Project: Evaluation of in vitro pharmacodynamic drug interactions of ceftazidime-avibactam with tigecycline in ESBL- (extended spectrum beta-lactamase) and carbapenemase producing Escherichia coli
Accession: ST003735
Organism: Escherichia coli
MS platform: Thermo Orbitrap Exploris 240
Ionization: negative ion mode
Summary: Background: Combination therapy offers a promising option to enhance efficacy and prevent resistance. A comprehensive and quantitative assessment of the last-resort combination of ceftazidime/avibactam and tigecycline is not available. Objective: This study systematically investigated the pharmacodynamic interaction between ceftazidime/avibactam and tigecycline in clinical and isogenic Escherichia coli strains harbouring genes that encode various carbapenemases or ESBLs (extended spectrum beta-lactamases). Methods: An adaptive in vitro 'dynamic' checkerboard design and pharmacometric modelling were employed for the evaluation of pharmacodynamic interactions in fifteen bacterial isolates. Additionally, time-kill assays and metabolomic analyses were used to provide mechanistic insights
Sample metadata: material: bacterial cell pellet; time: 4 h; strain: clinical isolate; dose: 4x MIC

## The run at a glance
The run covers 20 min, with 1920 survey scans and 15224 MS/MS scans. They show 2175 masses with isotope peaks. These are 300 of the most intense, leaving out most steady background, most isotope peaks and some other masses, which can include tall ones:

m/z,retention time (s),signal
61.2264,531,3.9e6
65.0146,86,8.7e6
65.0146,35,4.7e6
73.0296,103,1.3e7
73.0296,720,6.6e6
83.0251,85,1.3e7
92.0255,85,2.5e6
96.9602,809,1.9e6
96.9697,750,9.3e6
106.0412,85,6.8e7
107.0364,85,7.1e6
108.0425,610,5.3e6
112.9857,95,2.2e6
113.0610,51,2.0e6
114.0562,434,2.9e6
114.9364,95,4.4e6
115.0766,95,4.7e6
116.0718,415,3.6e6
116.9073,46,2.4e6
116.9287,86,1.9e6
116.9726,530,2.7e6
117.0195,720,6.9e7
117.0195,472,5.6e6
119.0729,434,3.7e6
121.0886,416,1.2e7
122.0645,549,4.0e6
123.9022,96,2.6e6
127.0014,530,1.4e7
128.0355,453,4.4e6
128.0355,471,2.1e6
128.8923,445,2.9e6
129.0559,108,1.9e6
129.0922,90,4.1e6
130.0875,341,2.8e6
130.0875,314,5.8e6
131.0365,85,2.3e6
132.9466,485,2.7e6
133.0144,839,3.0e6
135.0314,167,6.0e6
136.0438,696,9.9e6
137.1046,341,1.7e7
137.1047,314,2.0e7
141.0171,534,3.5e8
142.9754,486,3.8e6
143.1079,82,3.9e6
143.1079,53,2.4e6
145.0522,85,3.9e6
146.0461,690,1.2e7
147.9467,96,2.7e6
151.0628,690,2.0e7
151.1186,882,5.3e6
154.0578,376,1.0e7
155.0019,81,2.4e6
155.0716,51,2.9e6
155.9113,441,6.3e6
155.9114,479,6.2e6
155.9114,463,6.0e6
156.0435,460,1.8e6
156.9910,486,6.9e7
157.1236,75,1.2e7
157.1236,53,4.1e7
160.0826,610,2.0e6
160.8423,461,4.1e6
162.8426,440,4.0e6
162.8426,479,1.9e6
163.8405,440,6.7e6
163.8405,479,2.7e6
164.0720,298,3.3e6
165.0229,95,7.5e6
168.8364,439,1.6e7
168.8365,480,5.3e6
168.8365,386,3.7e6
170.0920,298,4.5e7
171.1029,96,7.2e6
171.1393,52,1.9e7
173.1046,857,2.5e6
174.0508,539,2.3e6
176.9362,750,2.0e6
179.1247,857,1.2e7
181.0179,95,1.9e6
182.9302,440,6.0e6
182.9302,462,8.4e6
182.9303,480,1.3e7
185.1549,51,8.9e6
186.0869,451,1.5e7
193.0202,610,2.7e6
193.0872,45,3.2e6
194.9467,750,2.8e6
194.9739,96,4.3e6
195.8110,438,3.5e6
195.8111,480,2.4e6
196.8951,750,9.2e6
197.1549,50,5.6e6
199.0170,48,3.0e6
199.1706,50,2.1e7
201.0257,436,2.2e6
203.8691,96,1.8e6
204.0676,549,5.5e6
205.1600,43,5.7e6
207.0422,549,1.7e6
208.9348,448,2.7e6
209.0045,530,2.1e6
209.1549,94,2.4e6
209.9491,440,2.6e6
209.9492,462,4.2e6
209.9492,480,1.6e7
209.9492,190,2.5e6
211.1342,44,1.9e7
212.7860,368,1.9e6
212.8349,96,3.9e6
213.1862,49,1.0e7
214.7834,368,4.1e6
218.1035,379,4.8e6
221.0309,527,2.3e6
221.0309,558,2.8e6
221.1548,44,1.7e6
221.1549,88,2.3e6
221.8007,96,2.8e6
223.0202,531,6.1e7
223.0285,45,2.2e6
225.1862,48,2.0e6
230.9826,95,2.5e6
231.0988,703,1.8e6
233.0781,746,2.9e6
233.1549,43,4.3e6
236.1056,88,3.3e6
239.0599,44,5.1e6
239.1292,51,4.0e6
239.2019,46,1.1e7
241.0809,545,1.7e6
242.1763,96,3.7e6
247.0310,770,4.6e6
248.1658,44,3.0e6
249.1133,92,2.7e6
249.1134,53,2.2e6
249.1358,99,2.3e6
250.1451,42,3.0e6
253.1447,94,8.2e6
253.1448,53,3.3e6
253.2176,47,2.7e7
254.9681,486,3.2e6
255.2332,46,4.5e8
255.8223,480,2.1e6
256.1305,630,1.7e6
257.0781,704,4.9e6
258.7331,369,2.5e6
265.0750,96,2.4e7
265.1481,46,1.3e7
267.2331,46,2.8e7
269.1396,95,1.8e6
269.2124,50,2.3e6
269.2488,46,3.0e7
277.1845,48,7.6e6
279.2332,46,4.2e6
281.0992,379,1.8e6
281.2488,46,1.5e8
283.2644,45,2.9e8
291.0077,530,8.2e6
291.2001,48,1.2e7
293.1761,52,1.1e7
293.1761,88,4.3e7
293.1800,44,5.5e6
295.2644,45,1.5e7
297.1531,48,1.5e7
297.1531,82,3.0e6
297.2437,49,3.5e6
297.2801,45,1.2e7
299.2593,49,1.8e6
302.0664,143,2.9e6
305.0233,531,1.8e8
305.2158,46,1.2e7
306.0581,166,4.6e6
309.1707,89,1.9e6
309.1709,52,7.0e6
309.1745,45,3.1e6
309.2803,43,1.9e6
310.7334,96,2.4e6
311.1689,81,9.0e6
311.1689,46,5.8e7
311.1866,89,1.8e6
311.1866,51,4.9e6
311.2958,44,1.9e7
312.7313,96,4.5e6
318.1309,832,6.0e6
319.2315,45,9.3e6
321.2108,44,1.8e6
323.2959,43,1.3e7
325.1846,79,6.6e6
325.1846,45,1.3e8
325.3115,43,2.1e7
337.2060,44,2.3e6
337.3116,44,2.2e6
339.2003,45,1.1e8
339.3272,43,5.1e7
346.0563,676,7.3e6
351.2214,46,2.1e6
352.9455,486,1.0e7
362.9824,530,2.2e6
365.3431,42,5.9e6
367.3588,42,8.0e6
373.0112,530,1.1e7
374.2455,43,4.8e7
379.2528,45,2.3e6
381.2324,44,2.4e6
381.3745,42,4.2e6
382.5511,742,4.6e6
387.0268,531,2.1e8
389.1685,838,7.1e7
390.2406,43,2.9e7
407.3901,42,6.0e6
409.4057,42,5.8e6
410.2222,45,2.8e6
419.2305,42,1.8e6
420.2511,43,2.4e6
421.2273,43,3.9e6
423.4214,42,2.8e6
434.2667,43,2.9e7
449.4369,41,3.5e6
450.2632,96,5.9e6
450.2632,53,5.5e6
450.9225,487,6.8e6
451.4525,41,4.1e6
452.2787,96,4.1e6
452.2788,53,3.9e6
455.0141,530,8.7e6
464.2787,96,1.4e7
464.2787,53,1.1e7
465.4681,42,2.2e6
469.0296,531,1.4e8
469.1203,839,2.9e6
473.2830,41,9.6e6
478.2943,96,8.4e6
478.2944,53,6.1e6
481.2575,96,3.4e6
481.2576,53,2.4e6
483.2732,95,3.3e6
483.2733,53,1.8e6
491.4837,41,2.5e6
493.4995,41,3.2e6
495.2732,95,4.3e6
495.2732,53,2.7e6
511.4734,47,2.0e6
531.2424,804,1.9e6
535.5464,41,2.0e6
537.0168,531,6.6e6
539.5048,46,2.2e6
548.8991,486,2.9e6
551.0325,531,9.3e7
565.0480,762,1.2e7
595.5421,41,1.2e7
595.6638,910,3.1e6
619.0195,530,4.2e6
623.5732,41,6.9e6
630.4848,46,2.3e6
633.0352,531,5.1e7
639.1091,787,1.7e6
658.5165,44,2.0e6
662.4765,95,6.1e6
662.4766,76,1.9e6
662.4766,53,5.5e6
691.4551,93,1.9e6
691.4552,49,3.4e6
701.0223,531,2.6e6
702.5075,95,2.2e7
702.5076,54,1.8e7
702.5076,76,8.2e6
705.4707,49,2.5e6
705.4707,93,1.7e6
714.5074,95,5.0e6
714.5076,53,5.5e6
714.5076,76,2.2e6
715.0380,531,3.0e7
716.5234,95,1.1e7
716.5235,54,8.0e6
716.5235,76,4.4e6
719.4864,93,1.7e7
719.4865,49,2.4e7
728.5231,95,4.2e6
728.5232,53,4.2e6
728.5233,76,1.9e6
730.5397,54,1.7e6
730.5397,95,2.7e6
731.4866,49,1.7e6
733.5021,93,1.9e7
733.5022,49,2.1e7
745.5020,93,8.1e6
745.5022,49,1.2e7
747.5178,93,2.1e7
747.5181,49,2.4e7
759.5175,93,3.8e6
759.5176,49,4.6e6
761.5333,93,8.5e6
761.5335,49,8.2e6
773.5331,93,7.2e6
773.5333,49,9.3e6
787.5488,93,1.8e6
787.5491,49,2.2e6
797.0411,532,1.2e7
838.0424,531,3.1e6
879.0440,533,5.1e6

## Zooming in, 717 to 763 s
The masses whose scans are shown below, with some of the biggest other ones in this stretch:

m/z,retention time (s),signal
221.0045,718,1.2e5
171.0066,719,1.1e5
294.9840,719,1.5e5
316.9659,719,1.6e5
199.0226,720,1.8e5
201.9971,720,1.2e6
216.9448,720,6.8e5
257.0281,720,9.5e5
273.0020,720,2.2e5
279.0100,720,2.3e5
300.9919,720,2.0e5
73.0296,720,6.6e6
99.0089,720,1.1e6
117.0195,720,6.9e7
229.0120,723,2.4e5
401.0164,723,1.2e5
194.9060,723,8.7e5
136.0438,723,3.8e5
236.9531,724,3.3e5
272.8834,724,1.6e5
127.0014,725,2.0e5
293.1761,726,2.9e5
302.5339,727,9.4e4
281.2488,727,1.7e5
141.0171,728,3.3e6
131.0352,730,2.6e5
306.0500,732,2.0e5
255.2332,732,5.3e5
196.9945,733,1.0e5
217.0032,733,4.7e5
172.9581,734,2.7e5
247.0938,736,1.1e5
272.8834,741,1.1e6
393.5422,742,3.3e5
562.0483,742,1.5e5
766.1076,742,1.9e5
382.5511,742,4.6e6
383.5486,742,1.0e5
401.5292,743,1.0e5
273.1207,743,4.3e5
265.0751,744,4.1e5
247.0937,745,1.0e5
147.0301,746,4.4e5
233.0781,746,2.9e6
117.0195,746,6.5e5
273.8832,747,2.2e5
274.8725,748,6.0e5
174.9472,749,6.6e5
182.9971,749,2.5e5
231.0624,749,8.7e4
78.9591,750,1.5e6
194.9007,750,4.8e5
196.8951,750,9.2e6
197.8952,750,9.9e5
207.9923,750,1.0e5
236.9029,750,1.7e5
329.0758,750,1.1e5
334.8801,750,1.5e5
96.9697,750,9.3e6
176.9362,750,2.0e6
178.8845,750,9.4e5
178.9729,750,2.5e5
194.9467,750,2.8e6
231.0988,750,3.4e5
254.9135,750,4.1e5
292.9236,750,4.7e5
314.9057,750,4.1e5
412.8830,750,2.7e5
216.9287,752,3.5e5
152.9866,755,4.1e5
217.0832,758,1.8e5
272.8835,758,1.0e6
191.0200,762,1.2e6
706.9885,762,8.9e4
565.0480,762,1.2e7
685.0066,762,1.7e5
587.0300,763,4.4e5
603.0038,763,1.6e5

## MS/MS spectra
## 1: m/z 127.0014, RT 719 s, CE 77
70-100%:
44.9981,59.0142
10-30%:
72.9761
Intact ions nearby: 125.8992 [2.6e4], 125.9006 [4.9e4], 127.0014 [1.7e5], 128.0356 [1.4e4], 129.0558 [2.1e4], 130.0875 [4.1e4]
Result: Likely salt cluster ion: C3H4O4Na-. A better scan would help confirm this. Confidence 0.95.

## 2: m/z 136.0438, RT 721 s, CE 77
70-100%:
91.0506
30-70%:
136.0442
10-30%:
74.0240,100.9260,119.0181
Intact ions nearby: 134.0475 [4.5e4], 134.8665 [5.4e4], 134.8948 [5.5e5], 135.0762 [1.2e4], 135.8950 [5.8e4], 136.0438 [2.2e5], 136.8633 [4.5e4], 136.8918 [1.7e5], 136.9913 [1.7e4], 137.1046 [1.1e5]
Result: Tentative composition C4H10NO2S-.

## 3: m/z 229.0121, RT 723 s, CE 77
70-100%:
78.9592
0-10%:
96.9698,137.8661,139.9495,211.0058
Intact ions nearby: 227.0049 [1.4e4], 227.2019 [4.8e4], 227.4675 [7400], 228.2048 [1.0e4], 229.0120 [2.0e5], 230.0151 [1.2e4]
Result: Ion C5H10O8P-, likely [M-H]- of C5H11O8P; structure open. Confidence 0.97.
Ranked candidates for C5H11O8P [M-H]-: 0.16 Ribulose 5-phosphate, O=C(CO)C(O)C(O)COP(=O)(O)O; 0.08 Ribose 5-phosphate, O=P(O)(O)OCC1OC(O)C(O)C1O; 0.05 ribose 1-phosphate, O=P(O)(O)OC1OC(CO)C(O)C1O; 0.71 none of these
Peaks: 96.9698 H2O4P-; 78.9592 O3P-

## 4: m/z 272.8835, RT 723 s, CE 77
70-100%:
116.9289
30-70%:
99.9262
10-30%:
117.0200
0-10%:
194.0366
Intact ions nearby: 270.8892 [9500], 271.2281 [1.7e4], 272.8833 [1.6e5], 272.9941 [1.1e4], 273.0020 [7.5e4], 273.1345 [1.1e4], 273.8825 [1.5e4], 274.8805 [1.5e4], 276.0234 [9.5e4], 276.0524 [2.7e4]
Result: Likely inorganic or metal-containing ion. A better scan would help confirm this. Confidence 0.78.

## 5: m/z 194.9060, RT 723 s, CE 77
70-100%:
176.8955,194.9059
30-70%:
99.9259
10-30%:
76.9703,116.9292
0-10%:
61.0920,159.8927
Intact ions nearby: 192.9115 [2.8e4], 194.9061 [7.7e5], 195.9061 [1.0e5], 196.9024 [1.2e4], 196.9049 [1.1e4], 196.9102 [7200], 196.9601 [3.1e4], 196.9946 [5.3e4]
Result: Likely inorganic or metal-containing ion. Confidence 0.80.

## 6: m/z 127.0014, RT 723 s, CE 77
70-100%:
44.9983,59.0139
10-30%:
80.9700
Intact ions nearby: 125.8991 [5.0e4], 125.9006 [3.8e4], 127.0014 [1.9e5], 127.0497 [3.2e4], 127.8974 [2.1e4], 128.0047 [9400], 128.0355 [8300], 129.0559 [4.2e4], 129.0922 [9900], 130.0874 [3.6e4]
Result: Likely salt cluster ion: C3H4O4Na-. A better scan would help confirm this. Confidence 0.95.

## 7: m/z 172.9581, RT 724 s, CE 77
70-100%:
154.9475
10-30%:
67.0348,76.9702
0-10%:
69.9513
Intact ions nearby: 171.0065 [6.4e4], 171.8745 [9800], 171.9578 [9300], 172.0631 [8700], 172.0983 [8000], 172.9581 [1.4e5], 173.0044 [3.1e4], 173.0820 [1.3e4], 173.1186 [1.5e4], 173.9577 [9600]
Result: Tentative composition C2H5O5S2-. A better scan would help confirm this. Confidence 0.87.
Peaks: 154.9475 C2H3O4S2- (H2O lost); 76.9702 CHO2S- (CH4O3S lost)

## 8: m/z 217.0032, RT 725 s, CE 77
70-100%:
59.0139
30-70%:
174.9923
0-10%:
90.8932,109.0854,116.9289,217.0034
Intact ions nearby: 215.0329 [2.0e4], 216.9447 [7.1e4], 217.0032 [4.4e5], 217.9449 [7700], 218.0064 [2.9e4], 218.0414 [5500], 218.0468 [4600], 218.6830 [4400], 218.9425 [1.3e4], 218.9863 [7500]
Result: Mass differences fit C2H2O to 174.9923.

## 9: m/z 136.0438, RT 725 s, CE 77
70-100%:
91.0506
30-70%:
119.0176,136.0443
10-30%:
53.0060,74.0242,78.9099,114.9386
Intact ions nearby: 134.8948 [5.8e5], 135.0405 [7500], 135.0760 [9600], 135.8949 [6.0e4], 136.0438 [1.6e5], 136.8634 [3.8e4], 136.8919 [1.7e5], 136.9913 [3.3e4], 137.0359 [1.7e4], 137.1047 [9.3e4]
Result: Tentative composition C4H10NO2S-.

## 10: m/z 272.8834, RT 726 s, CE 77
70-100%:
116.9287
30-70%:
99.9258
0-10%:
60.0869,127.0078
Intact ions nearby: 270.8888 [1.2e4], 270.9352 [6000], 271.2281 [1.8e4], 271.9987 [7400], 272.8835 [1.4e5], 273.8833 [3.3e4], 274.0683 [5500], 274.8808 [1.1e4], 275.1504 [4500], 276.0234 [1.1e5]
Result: Likely inorganic or metal-containing ion. Confidence 0.65.

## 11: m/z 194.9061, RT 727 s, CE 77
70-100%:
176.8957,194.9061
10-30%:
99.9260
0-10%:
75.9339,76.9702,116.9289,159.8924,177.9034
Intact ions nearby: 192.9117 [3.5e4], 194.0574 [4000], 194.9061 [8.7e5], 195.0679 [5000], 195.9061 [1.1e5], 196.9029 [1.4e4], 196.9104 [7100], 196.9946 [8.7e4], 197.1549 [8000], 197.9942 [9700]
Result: Likely inorganic or metal-containing ion. Confidence 0.80.

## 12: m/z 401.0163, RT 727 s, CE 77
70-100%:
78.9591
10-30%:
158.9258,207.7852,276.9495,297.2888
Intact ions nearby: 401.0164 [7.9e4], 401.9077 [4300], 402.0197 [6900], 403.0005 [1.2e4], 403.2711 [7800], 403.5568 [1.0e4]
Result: [M-H]- of C10H16N2O11P2; probably TDP, Cc1cn(C2CC(O)C(COP(=O)(O)OP(=O)(O)O)O2)c(=O)[nH]c1=O or a near isomer. Confidence 0.90.
Ranked candidates for C10H16N2O11P2 [M-H]-: 0.48 TDP, Cc1cn(C2CC(O)C(COP(=O)(O)OP(=O)(O)O)O2)c(=O)[nH]c1=O; 0.14 Thymidine-3',5'-diphosphate, Cc1cn(C2CC(OP(=O)(O)O)C(COP(=O)(O)O)O2)c(=O)[nH]c1=O; 0.14 Cc1cn(C2CC(OP(=O)(O)OP(=O)(O)O)C(CO)O2)c(=O)[nH]c1=O; 0.24 none of these
Peaks: 78.9591 O3P-

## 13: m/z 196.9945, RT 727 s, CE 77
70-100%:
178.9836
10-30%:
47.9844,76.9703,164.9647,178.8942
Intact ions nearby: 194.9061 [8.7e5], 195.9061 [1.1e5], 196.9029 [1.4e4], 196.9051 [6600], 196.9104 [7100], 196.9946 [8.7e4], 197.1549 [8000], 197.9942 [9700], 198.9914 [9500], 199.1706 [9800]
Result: Likely inorganic or metal-containing ion. A better scan would help confirm this. Confidence 0.78.

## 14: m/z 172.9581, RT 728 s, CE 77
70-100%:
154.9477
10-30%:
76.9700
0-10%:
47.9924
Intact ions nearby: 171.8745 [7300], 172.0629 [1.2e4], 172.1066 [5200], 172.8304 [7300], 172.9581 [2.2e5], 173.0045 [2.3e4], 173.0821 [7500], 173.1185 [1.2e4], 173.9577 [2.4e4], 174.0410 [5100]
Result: Tentative composition C2H5O5S2-. A better scan would help confirm this. Confidence 0.87.
Peaks: 154.9477 C2H3O4S2- (H2O lost); 76.9700 CHO2S- (CH4O3S lost)

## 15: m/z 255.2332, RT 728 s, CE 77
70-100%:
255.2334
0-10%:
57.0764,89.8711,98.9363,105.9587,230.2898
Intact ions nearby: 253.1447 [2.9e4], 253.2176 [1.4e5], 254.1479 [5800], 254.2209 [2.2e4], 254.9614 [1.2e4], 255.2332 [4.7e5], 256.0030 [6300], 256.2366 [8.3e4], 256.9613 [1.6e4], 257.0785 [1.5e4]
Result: Composition C16H31O2-; not identified further.

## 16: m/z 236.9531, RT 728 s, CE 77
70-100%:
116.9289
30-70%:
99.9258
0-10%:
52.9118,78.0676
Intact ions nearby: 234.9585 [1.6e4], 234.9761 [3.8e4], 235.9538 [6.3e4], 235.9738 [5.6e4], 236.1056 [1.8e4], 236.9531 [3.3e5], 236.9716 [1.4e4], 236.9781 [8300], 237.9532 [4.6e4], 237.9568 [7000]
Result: Likely inorganic or metal-containing ion. Confidence 0.65.

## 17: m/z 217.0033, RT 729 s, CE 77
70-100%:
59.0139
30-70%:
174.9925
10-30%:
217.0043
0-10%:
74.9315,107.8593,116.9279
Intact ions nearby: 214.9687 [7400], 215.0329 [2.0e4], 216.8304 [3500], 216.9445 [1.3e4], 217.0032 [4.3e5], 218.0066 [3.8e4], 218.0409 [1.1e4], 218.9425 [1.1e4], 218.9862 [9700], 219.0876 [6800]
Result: Mass differences fit C2H2O to 174.9925.

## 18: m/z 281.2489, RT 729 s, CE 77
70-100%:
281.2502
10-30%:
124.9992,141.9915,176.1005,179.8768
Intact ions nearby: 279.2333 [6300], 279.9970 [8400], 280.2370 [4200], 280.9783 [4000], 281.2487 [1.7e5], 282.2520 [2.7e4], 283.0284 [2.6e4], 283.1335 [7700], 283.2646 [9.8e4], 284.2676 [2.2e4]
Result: Composition C18H33O2-; not identified further.

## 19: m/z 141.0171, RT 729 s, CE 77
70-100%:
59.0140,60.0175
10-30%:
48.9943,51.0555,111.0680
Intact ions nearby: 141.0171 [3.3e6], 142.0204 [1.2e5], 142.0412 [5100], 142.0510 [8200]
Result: Not annotated.

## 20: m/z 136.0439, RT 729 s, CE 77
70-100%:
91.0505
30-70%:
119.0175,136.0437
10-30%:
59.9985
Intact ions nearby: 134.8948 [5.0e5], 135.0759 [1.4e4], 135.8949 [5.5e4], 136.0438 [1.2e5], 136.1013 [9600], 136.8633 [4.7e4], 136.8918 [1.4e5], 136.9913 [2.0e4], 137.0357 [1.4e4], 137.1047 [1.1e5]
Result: Tentative composition C4H10NO2S-.

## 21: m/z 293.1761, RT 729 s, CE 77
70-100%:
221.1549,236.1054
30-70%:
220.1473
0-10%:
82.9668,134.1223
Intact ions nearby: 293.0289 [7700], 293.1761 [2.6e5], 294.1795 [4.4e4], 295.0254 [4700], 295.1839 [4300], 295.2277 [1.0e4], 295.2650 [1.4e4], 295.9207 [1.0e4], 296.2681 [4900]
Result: Ranked ion formulas (unconfirmed): C17H25O4-, score 0.87.

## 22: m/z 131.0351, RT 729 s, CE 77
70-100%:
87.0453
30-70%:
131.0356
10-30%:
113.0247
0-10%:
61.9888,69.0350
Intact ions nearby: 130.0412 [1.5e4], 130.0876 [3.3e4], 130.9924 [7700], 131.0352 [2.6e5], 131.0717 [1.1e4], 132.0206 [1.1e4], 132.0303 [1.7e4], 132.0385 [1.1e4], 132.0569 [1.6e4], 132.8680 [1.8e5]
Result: Composition C5H7O4-; not identified further. Confidence 1.00. Class: Fatty Acyls.
Peaks: 131.0356 C5H7O4- precursor; 113.0247 C5H5O3- (H2O lost); 87.0453 C4H7O2- (CO2 lost); 69.0350 C4H5O- (CH2O3 lost)

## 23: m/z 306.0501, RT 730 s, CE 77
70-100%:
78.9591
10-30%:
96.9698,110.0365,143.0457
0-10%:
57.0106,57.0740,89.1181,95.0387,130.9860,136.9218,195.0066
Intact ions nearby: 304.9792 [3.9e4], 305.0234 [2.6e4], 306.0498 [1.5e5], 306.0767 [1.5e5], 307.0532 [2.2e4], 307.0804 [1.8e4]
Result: C9H14N3O7P, seen as [M-H]-; assigned to 2'-deoxycytidine 5'-monophosphate, Nc1ccn(C2CC(O)C(COP(=O)(O)O)O2)c(=O)n1. Confidence 0.90. Class: Pyrimidine nucleotides.
Ranked candidates for C9H14N3O7P [M-H]-: 0.90 2'-deoxycytidine 5'-monophosphate, Nc1ccn(C2CC(O)C(COP(=O)(O)O)O2)c(=O)n1; 0.10 none of these
Peaks: 195.0066 C5H8O6P- (piece *C1CC(O)C(COP(=O)(O)O)O1); 143.0457 C5H7N2O3-; 110.0365 C4H4N3O- (piece *n1ccc(N)nc1=O); 96.9698 H2O4P- dihydrogen phosphate; 78.9591 O3P- metaphosphate

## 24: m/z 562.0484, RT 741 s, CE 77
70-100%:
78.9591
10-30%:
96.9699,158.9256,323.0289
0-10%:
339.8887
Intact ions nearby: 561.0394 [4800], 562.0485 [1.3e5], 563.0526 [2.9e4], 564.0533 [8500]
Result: Ion C15H22N3O16P2-, likely [M-H]- of C15H23N3O16P2; structure open. Confidence 0.98. Class: Pyrimidine nucleotides.
Ranked candidates for C15H23N3O16P2 [M-H]-: 0.15 UDP-4-deoxy-4-formamido-arabinopyranose, O=CNC1COC(OP(=O)(O)OP(=O)(O)OCC2OC(n3ccc(=O)[nH]c3=O)C(O)C2O)C(O)C1O; 0.85 none of these
Peaks: 323.0289 C9H12N2O9P-; 96.9699 H2O4P-; 78.9591 O3P-

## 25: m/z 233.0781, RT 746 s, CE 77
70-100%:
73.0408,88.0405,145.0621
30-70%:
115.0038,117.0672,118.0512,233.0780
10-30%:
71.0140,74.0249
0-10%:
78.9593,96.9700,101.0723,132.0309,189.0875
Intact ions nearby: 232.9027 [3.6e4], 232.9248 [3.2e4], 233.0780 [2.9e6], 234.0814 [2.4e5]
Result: Composition C8H13N2O6-; not identified further. Confidence 1.00. Class: Carboxylic acids and derivatives.
Peaks: 233.0780 C8H13N2O6- precursor; 189.0875 C7H13N2O4- (CO2 lost); 145.0621 C5H9N2O3- (C3H4O3 lost); 132.0309 C4H6NO4-; 118.0512 C4H8NO3-; 117.0672 C4H9N2O2-; 115.0038 C4H3O4-; 101.0723 C4H9N2O-; 88.0405 C3H6NO2-; 74.0249 C2H4NO2-; 73.0408 C2H5N2O-; 71.0140 C3H3O2-

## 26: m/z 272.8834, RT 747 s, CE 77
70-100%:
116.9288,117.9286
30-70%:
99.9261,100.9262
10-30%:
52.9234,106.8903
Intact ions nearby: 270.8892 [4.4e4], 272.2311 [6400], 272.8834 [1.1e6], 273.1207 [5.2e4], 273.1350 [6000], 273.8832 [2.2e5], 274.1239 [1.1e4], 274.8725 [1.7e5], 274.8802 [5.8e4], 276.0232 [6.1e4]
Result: Likely inorganic or metal-containing ion. Confidence 0.80.

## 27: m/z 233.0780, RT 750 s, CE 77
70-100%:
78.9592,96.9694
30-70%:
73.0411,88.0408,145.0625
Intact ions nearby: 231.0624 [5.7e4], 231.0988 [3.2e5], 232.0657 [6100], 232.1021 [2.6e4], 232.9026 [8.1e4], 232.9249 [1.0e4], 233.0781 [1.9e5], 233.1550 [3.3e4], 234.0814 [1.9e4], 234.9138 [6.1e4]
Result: Composition C8H13N2O6-; not identified further. Some main peaks are unassigned, so the spectrum may be mixed.

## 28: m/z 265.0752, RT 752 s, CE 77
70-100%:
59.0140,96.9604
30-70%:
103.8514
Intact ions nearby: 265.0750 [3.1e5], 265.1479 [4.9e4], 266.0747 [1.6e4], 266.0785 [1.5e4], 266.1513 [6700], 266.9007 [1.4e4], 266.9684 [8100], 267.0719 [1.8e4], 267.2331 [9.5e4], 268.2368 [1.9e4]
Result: Tentative composition C10H17O6S-. Confidence 0.85.
Peaks: 96.9604 HO4S-; 59.0140 C2H3O2-

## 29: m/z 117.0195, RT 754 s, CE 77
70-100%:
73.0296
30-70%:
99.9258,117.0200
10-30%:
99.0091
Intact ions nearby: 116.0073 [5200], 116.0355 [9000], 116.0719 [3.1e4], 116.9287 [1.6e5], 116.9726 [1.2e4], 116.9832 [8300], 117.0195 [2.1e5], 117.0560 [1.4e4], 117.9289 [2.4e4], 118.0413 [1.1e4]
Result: Composition C4H5O4-; not identified further. Confidence 1.00.
Peaks: 117.0200 C4H5O4- precursor; 99.0091 C4H3O3- (H2O lost); 73.0296 C3H5O2- (CO2 lost)

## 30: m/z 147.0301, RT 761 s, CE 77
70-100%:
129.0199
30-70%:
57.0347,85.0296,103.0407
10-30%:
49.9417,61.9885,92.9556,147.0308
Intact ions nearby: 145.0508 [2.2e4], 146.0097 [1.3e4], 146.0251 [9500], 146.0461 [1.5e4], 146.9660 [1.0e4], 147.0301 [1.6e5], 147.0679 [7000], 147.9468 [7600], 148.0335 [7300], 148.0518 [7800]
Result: C5H8O5, [M-H]-: 2-Hydroxyglutaric acid or an isomer (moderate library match). O=C(O)CCC(O)C(=O)O. Compound class: Organic acids and derivatives / Hydroxy acids and derivatives.
Peaks: 147.0308 C5H7O5- precursor; 129.0199 C5H5O4- (H2O lost); 103.0407 C4H7O3- (CO2 lost); 85.0296 C4H5O2- (CH2O3 lost); 57.0347 C3H5O- (C2H2O4 lost)

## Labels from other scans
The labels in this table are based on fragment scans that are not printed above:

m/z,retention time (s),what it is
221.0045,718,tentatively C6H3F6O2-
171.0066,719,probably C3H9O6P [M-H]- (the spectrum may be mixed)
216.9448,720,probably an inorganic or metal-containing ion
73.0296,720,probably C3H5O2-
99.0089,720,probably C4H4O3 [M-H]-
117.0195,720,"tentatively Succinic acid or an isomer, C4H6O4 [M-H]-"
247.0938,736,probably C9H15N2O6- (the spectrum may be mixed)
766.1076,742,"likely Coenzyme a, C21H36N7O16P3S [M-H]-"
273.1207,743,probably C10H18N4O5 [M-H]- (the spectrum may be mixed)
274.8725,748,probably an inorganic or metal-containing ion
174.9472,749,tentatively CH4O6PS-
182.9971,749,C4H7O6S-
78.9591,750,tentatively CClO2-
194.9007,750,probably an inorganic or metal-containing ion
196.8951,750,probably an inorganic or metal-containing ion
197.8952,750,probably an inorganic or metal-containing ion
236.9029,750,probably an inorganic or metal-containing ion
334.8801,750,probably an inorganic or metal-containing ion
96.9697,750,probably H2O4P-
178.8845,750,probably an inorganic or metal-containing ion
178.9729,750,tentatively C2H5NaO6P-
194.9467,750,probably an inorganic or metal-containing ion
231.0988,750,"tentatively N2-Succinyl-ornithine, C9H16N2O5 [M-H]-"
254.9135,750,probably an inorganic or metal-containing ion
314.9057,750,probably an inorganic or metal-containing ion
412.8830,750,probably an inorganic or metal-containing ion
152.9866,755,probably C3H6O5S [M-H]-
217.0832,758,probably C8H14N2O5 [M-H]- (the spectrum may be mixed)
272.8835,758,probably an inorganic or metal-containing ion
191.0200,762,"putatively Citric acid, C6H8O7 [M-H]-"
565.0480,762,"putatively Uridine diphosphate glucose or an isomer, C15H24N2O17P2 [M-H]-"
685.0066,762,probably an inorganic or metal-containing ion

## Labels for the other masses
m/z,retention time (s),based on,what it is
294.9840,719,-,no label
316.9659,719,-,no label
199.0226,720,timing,probably [M-H+CH3COONa]- of the molecule that gives 117.0195 (tentatively Succinic acid or an isomer)
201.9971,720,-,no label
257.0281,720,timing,probably [2M+Na-2H]- of the molecule that gives 117.0195 (tentatively Succinic acid or an isomer)
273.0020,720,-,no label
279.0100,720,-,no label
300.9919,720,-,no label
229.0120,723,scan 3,probably C5H11O8P [M-H]-
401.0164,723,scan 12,"likely TDP or an isomer, C10H16N2O11P2 [M-H]-"
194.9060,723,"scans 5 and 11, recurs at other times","probably an inorganic or metal-containing ion (perhaps background, or a peak's tail)"
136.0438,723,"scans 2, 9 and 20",tentatively C4H10NO2S-
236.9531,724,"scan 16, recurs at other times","probably an inorganic or metal-containing ion (perhaps background, or a peak's tail)"
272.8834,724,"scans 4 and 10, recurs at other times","probably an inorganic or metal-containing ion (perhaps background, or a peak's tail)"
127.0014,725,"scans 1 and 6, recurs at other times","probably a salt cluster ion (perhaps background, or a peak's tail)"
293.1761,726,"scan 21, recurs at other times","no label (perhaps background, or a peak's tail)"
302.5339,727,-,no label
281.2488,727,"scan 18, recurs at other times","probably C18H33O2- (perhaps background, or a peak's tail)"
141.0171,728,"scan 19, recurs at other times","no label (perhaps background, or a peak's tail)"
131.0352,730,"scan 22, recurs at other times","C5H7O4- (perhaps background, or a peak's tail)"
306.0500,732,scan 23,"2'-deoxycytidine 5'-monophosphate, C9H14N3O7P [M-H]-"
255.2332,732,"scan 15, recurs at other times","probably C16H31O2- (perhaps background, or a peak's tail)"
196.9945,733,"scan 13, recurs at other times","probably an inorganic or metal-containing ion (perhaps background, or a peak's tail)"
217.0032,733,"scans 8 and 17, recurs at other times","no label (perhaps background, or a peak's tail)"
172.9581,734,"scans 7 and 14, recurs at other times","tentatively C2H5O5S2- (perhaps background, or a peak's tail)"
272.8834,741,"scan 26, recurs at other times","probably an inorganic or metal-containing ion (perhaps background, or a peak's tail)"
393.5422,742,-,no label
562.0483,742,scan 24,probably C15H23N3O16P2 [M-H]-
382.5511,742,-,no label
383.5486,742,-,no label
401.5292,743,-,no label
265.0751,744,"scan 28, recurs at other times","tentatively C10H17O6S- (perhaps background, or a peak's tail)"
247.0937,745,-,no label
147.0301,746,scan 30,"tentatively 2-Hydroxyglutaric acid or an isomer, C5H8O5 [M-H]-"
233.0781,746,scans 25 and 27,C8H13N2O6-
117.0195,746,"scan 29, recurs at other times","C4H5O4- (perhaps background, or a peak's tail)"
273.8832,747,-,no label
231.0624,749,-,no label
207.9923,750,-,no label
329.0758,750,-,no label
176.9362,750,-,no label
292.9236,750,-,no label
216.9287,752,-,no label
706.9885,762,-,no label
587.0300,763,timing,probably [M+Na-2H]- of the molecule that gives 565.0480 (putatively Uridine diphosphate glucose or an isomer)
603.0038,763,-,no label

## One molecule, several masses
- At 720 s, 3 masses probably come from one molecule, tentatively Succinic acid or an isomer (C4H6O4): 117.0195 [M-H]-, 199.0226 [M-H+CH3COONa]- and 257.0281 [2M+Na-2H]-.
- At 762 s, 2 masses probably come from one molecule, putatively Uridine diphosphate glucose or an isomer (C15H24N2O17P2): 565.0480 [M-H]- and 587.0300 [M+Na-2H]-.